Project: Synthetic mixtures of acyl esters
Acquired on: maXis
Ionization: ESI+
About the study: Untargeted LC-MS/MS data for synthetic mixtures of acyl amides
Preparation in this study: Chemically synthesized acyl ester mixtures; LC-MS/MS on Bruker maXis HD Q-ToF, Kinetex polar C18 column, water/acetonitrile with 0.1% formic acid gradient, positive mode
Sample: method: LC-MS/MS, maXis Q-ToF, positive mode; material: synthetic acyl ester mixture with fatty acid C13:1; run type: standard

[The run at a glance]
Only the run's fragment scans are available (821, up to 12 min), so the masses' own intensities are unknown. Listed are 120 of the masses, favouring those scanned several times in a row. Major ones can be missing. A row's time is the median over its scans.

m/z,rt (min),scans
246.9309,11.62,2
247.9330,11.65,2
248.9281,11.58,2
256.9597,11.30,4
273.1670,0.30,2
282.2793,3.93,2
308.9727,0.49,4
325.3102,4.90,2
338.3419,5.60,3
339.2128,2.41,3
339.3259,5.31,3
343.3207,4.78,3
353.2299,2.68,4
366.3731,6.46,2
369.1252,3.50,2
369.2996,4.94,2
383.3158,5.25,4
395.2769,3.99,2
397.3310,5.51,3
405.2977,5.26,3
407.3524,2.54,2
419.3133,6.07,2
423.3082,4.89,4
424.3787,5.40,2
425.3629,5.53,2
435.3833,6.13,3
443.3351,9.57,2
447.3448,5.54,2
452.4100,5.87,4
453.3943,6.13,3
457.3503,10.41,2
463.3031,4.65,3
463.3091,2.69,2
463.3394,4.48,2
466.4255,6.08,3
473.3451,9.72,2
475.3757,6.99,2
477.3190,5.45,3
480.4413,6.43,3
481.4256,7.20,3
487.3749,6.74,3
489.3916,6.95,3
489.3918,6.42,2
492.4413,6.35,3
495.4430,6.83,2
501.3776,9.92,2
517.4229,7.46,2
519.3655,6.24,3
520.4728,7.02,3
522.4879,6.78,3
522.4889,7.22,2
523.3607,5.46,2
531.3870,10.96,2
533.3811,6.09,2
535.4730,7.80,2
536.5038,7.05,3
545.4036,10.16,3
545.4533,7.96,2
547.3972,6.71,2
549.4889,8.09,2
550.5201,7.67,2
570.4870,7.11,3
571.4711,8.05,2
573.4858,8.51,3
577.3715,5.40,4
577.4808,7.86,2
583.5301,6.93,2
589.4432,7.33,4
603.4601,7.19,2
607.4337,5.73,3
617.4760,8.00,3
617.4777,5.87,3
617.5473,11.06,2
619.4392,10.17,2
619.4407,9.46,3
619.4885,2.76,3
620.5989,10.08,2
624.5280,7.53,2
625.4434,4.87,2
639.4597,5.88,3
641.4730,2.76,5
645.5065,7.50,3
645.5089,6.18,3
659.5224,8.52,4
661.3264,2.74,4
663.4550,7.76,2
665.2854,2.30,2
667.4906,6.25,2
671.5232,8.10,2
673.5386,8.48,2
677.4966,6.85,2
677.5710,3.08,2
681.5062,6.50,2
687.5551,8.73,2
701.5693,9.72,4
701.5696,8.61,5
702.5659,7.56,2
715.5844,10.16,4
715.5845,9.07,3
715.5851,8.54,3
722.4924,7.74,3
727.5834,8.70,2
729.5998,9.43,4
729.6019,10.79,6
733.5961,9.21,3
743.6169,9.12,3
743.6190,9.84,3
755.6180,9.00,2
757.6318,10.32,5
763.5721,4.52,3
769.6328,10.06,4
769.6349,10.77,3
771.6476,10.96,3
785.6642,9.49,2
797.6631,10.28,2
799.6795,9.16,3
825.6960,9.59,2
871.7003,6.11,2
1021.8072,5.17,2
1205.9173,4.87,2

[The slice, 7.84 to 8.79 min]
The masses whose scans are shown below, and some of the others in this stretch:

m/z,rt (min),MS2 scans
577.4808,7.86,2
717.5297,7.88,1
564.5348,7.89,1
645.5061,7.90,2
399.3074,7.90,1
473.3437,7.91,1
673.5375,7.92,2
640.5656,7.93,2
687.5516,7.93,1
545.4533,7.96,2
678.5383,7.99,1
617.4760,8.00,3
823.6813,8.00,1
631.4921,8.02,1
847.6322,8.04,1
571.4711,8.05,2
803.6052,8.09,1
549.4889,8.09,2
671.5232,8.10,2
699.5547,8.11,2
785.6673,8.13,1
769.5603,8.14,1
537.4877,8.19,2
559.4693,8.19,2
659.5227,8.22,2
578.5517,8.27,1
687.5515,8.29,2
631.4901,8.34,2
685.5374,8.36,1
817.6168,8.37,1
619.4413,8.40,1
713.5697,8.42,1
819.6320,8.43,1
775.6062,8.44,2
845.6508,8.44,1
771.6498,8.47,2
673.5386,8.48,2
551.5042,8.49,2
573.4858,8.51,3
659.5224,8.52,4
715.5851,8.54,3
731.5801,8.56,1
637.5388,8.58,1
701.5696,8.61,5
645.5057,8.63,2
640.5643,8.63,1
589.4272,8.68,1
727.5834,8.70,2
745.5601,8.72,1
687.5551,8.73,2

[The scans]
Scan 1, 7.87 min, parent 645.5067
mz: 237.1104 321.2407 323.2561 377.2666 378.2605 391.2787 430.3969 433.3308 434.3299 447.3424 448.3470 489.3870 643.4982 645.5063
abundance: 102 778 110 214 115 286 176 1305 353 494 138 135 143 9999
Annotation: Ion formula probably C38H70NaO6+. This scan alone may not settle the call.
Peak assignments:
321.2407 C20H33O3+
433.3308 C27H45O4+
447.3424 C26H48NaO4+
645.5063 C38H70NaO6+ (precursor)

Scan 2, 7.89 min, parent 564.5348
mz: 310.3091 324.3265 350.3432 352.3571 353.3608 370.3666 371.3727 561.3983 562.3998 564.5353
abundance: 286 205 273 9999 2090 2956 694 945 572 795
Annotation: Ion formula probably C36H70NO3+.
Peak assignments:
352.3571 C23H46NO+
370.3666 C23H48NO2+
564.5353 C36H70NO3+ (precursor)

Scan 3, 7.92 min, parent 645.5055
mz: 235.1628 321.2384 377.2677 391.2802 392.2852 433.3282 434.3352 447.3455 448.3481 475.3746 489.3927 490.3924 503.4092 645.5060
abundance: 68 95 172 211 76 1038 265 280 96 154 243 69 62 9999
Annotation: Ion formula probably C38H70NaO6+. This scan alone may not settle the call.
Peak assignments:
321.2384 C18H34NaO3+
377.2677 C23H37O4+
391.2802 C22H40NaO4+
433.3282 C25H46NaO4+
447.3455 C28H47O4+
475.3746 C28H52NaO4+
489.3927 C31H53O4+
503.4092 C32H55O4+
645.5060 C38H70NaO6+ (precursor)

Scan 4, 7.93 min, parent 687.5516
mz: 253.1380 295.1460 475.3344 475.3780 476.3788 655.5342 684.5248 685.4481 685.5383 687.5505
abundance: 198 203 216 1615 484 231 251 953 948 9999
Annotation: Ion formula probably C41H76NaO6+. This scan alone may not settle the call.

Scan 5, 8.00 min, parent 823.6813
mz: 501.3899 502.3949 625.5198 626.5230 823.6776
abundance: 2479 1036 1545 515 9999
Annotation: Ion formula probably C53H91O6+.

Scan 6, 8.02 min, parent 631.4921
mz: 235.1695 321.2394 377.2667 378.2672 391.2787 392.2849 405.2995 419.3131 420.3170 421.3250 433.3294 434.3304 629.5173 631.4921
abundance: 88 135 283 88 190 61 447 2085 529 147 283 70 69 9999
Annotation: Ion formula probably C39H67O6+. This scan alone may not settle the call.

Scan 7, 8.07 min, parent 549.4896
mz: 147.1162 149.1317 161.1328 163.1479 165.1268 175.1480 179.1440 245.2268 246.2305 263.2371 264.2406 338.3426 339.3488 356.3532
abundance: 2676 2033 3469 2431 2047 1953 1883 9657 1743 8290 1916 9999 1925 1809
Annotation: The ion is C35H65O4+.
Peak assignments:
147.1162 C11H15+
149.1317 C11H17+
161.1328 C12H17+
163.1479 C12H19+
165.1268 C11H17O+
175.1480 C13H19+
245.2268 C18H29+
263.2371 C18H31O+

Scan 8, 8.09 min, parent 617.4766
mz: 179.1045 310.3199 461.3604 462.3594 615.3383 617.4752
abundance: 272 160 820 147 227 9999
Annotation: Ion formula probably C36H66NaO6+. This ion alone may not settle the call.
Peak assignments:
179.1045 C9H16NaO2+
617.4752 C36H66NaO6+ (precursor)

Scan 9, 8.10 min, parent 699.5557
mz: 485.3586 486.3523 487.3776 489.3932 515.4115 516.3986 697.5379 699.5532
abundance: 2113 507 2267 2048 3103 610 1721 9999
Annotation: Ion formula probably C42H76NaO6+. This scan alone may not settle the call.
Peak assignments:
485.3586 C29H50NaO4+
487.3776 C31H51O4+
489.3932 C31H53O4+
699.5532 C42H76NaO6+ (precursor)

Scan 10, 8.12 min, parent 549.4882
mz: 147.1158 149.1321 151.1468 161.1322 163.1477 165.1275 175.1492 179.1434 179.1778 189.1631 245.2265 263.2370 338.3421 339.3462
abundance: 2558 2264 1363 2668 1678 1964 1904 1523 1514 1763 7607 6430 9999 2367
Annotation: The ion is C35H65O4+.
Peak assignments:
147.1158 C11H15+
149.1321 C11H17+
151.1468 C11H19+
161.1322 C12H17+
163.1477 C12H19+
165.1275 C11H17O+
179.1434 C12H19O+
189.1631 C14H21+
245.2265 C18H29+
263.2370 C18H31O+

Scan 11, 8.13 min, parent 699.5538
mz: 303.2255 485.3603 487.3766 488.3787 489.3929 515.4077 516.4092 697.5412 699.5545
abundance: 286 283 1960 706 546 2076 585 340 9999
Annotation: Ion formula probably C42H76NaO6+.
Peak assignments:
485.3603 C29H50NaO4+
487.3766 C31H51O4+
489.3929 C31H53O4+
699.5545 C42H76NaO6+ (precursor)

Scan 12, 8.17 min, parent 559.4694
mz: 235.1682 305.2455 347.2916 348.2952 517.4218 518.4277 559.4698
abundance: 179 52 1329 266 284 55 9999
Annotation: Ion formula probably C34H64NaO4+. This scan alone may not settle the call.
Peak assignments:
235.1682 C15H23O2+
347.2916 C21H40NaO2+
517.4218 C31H58NaO4+ loss of C3H6
559.4698 C34H64NaO4+ (precursor)
Chance of each structure for C34H64O4 [M+Na]+:
FAHFA 34:1, CCCCCCC=CCCCCCCCC(=O)OC(CCCCCCCCC)CCCCCCCC(=O)O (0.05)
12-hydroxy stearic acid-C16:1, CCCCCCC=CCCCCCCCC(=O)OC(CCCCCC)CCCCCCCCCCC(=O)O (0.05)
13-(9Z-hexadecenoyloxy)-octadecanoate, CCCCCCC=CCCCCCCCC(=O)OC(CCCCC)CCCCCCCCCCCC(=O)O (0.04)
5-(9Z-hexadecenoyloxy)-octadecanoate, CCCCCCC=CCCCCCCCC(=O)OC(CCCCCCCCCCCCC)CCCC(=O)O (0.04)
16-[(Z)-octadec-9-enoyl]oxyhexadecanoic acid, CCCCCCCCC=CCCCCCCCC(=O)OCCCCCCCCCCCCCCCC(=O)O (0.03)
not listed (0.79)

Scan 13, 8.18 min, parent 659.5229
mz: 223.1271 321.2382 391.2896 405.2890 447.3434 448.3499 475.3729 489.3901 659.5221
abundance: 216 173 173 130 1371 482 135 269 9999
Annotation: Ion formula probably C39H72NaO6+. This scan alone may not settle the call.
Peak assignments:
447.3434 C26H48NaO4+
489.3901 C29H54NaO4+
659.5221 C39H72NaO6+ (precursor)

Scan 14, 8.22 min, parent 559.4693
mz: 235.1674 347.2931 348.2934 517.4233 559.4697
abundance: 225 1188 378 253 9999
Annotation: Ion formula probably C34H64NaO4+. This scan alone may not settle the call.
Peak assignments:
347.2931 C23H39O2+
559.4697 C34H64NaO4+ (precursor)
Chance of each structure for C34H64O4 [M+Na]+:
FAHFA 34:1, CCCCCCC=CCCCCCCCC(=O)OC(CCCCCCCCC)CCCCCCCC(=O)O (0.05)
12-hydroxy stearic acid-C16:1, CCCCCCC=CCCCCCCCC(=O)OC(CCCCCC)CCCCCCCCCCC(=O)O (0.05)
13-(9Z-hexadecenoyloxy)-octadecanoate, CCCCCCC=CCCCCCCCC(=O)OC(CCCCC)CCCCCCCCCCCC(=O)O (0.04)
5-(9Z-hexadecenoyloxy)-octadecanoate, CCCCCCC=CCCCCCCCC(=O)OC(CCCCCCCCCCCCC)CCCC(=O)O (0.04)
16-[(Z)-octadec-9-enoyl]oxyhexadecanoic acid, CCCCCCCCC=CCCCCCCCC(=O)OCCCCCCCCCCCCCCCC(=O)O (0.03)
not listed (0.79)

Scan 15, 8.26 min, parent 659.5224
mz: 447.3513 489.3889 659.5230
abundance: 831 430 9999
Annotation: Ion formula probably C39H72NaO6+. This scan alone may not settle the call.

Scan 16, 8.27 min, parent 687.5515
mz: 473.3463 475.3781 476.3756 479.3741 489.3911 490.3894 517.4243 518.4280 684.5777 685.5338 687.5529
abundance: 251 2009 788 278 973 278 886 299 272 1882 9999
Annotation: Ion formula probably C41H76NaO6+. This scan alone may not settle the call.
Peak assignments:
475.3781 C30H51O4+
517.4243 C33H57O4+
687.5529 C41H76NaO6+ (precursor)

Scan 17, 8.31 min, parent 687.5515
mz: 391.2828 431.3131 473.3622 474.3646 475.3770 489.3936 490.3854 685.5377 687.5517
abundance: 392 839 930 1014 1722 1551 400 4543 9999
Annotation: Ion formula probably C41H76NaO6+. This scan alone may not settle the call.

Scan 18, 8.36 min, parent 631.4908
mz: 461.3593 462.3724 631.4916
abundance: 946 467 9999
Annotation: Ion formula probably C37H68NaO6+. This ion alone may not settle the call.
Peak assignments:
461.3593 C27H50NaO4+
631.4916 C37H68NaO6+ (precursor)

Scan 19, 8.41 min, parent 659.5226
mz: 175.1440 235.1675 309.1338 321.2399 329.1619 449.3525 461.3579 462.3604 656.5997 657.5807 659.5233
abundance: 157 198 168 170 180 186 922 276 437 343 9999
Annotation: Ion formula probably C39H72NaO6+. This scan alone may not settle the call.

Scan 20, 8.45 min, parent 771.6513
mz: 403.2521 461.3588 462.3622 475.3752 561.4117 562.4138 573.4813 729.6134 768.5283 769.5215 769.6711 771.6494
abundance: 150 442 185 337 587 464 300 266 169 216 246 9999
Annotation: Ion formula probably C49H87O6+. This scan alone may not settle the call.

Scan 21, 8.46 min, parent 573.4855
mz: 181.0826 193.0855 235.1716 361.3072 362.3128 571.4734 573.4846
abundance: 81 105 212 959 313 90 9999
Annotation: Tentatively 2-[(Z)-heptadec-10-enoyl]oxyoctadecanoic acid, CCCCCCC=CCCCCCCCCC(=O)OC(CCCCCCCCCCCCCCCC)C(=O)O or a related isomer (C35H66O4, [M+Na]+). This ion alone may not settle the call.
Peak assignments:
181.0826 C8H14NaO3+
361.3072 C22H42NaO2+
573.4846 C35H66NaO4+ (precursor)

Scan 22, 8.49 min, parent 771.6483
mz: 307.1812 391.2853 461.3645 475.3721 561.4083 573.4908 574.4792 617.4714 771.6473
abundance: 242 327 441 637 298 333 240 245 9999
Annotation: Ion formula probably C49H87O6+. This scan alone may not settle the call.

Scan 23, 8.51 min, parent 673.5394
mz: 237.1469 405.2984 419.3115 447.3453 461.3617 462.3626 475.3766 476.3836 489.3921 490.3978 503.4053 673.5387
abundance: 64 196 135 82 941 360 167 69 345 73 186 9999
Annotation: Ion formula probably C42H73O6+. This scan alone may not settle the call.
Peak assignments:
405.2984 C25H41O4+
447.3453 C28H47O4+
461.3617 C29H49O4+
475.3766 C30H51O4+
489.3921 C31H53O4+
673.5387 C42H73O6+ (precursor)

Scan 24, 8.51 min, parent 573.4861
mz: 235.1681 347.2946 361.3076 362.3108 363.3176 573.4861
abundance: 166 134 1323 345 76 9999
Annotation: Tentatively FAHFA 35:1, CCCCCCCC=CCCCCCCCC(=O)OC(CCCCCCCCC)CCCCCCCC(=O)O or a related isomer (C35H66O4, [M+Na]+). This ion alone may not settle the call.
Peak assignments:
235.1681 C15H23O2+
347.2946 C23H39O2+
361.3076 C22H42NaO2+
573.4861 C35H66NaO4+ (precursor)

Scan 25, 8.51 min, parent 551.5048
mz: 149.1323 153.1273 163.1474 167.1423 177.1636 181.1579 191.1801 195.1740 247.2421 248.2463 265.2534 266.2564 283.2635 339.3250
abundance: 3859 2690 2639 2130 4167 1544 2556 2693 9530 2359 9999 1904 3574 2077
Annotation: Comes out with scan 21, and together they fit one molecule, C35H66O4, as [M+Na]+ there and [M+H]+ here. So this ion is probably C35H67O4+.
Peak assignments:
149.1323 C11H17+
153.1273 C10H17O+
163.1474 C12H19+
167.1423 C11H19O+
177.1636 C13H21+
181.1579 C12H21O+
195.1740 C13H23O+
247.2421 C18H31+
339.3250 C22H43O2+

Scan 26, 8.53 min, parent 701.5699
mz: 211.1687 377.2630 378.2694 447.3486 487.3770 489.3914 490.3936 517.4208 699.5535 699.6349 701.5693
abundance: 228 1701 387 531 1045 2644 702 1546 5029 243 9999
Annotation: Ion formula probably C44H77O6+. This scan alone may not settle the call.

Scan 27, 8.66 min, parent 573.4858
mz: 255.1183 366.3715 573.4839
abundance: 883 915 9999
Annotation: Ion formula probably C35H66NaO4+. This scan alone may not settle the call.

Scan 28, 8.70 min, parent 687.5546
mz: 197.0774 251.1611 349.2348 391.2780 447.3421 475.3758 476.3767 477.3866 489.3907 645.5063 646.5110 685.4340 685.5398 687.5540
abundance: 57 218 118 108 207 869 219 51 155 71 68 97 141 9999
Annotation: Ion formula probably C41H76NaO6+.
Peak assignments:
197.0774 C8H14NaO4+
251.1611 C13H24NaO3+
349.2348 C19H34NaO4+
447.3421 C26H48NaO4+
489.3907 C29H54NaO4+
645.5063 C38H70NaO6+ loss of C3H6
687.5540 C41H76NaO6+ (precursor)

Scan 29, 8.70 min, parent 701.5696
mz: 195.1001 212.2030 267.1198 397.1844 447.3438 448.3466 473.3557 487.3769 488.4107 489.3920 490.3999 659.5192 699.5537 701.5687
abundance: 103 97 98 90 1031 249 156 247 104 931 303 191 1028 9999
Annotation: Ion formula probably C44H77O6+. This scan alone may not settle the call.

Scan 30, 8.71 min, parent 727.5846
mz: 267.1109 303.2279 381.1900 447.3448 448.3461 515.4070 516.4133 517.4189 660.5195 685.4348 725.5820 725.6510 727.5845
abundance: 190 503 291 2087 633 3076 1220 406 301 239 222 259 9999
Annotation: Ion C44H80NaO6+, likely [M+Na]+ of C44H80O6; structure open. Class: Glycerolipids. This scan alone may not settle the call.
Peak assignments:
303.2279 C18H32NaO2+
727.5845 C44H80NaO6+ (precursor)

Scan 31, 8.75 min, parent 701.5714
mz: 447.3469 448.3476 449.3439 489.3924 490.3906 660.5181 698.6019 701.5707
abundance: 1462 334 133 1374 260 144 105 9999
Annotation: Ion formula probably C44H77O6+.
Peak assignments:
447.3469 C28H47O4+
489.3924 C31H53O4+
701.5707 C44H77O6+ (precursor)

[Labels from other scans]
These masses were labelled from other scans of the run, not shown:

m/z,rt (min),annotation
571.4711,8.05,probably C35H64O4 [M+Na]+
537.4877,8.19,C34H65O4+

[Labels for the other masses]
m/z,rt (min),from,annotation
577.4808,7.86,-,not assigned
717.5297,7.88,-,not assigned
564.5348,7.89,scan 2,tentatively C36H70NO3+
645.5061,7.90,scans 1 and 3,tentatively C38H70NaO6+
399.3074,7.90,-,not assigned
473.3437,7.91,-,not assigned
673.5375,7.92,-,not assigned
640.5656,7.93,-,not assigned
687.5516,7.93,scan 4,tentatively C41H76NaO6+
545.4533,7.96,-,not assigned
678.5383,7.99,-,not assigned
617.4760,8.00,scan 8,tentatively C36H66NaO6+
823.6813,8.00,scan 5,tentatively C53H91O6+
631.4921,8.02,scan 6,tentatively C39H67O6+
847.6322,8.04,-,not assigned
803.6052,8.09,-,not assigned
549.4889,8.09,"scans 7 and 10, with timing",probably [M+H]+ of the molecule that gives 571.4711 (C35H64O4)
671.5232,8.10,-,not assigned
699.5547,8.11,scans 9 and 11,tentatively C42H76NaO6+
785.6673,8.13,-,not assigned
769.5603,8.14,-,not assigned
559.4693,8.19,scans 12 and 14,tentatively C34H64NaO4+
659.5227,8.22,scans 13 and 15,tentatively C39H72NaO6+
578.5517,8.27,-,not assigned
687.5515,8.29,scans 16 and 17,tentatively C41H76NaO6+
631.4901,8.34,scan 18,tentatively C37H68NaO6+
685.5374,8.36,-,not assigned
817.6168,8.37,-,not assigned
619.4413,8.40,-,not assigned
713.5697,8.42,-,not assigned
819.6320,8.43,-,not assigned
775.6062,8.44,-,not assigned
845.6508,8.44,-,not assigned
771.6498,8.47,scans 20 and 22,tentatively C49H87O6+
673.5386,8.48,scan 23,tentatively C42H73O6+
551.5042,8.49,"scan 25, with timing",probably [M+H]+ of the molecule that gives 573.4858 (C35H66O4)
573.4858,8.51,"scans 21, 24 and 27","tentatively 2-[(Z)-heptadec-10-enoyl]oxyoctadecanoic acid or an isomer, C35H66O4 [M+Na]+"
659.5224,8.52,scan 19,tentatively C39H72NaO6+
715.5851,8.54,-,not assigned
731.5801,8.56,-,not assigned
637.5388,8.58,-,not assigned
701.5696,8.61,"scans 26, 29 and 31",tentatively C44H77O6+
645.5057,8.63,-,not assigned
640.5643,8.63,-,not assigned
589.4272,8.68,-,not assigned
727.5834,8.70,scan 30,probably C44H80O6 [M+Na]+
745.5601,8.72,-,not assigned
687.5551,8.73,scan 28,tentatively C41H76NaO6+

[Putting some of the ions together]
- At 8.05 min, 2 masses probably come from one molecule, C35H64O4: 571.4711 [M+Na]+ and 549.4889 [M+H]+.
- At 8.51 min, 2 masses probably come from one molecule, tentatively 2-[(Z)-heptadec-10-enoyl]oxyoctadecanoic acid or an isomer (C35H66O4): 573.4858 [M+Na]+ and 551.5042 [M+H]+.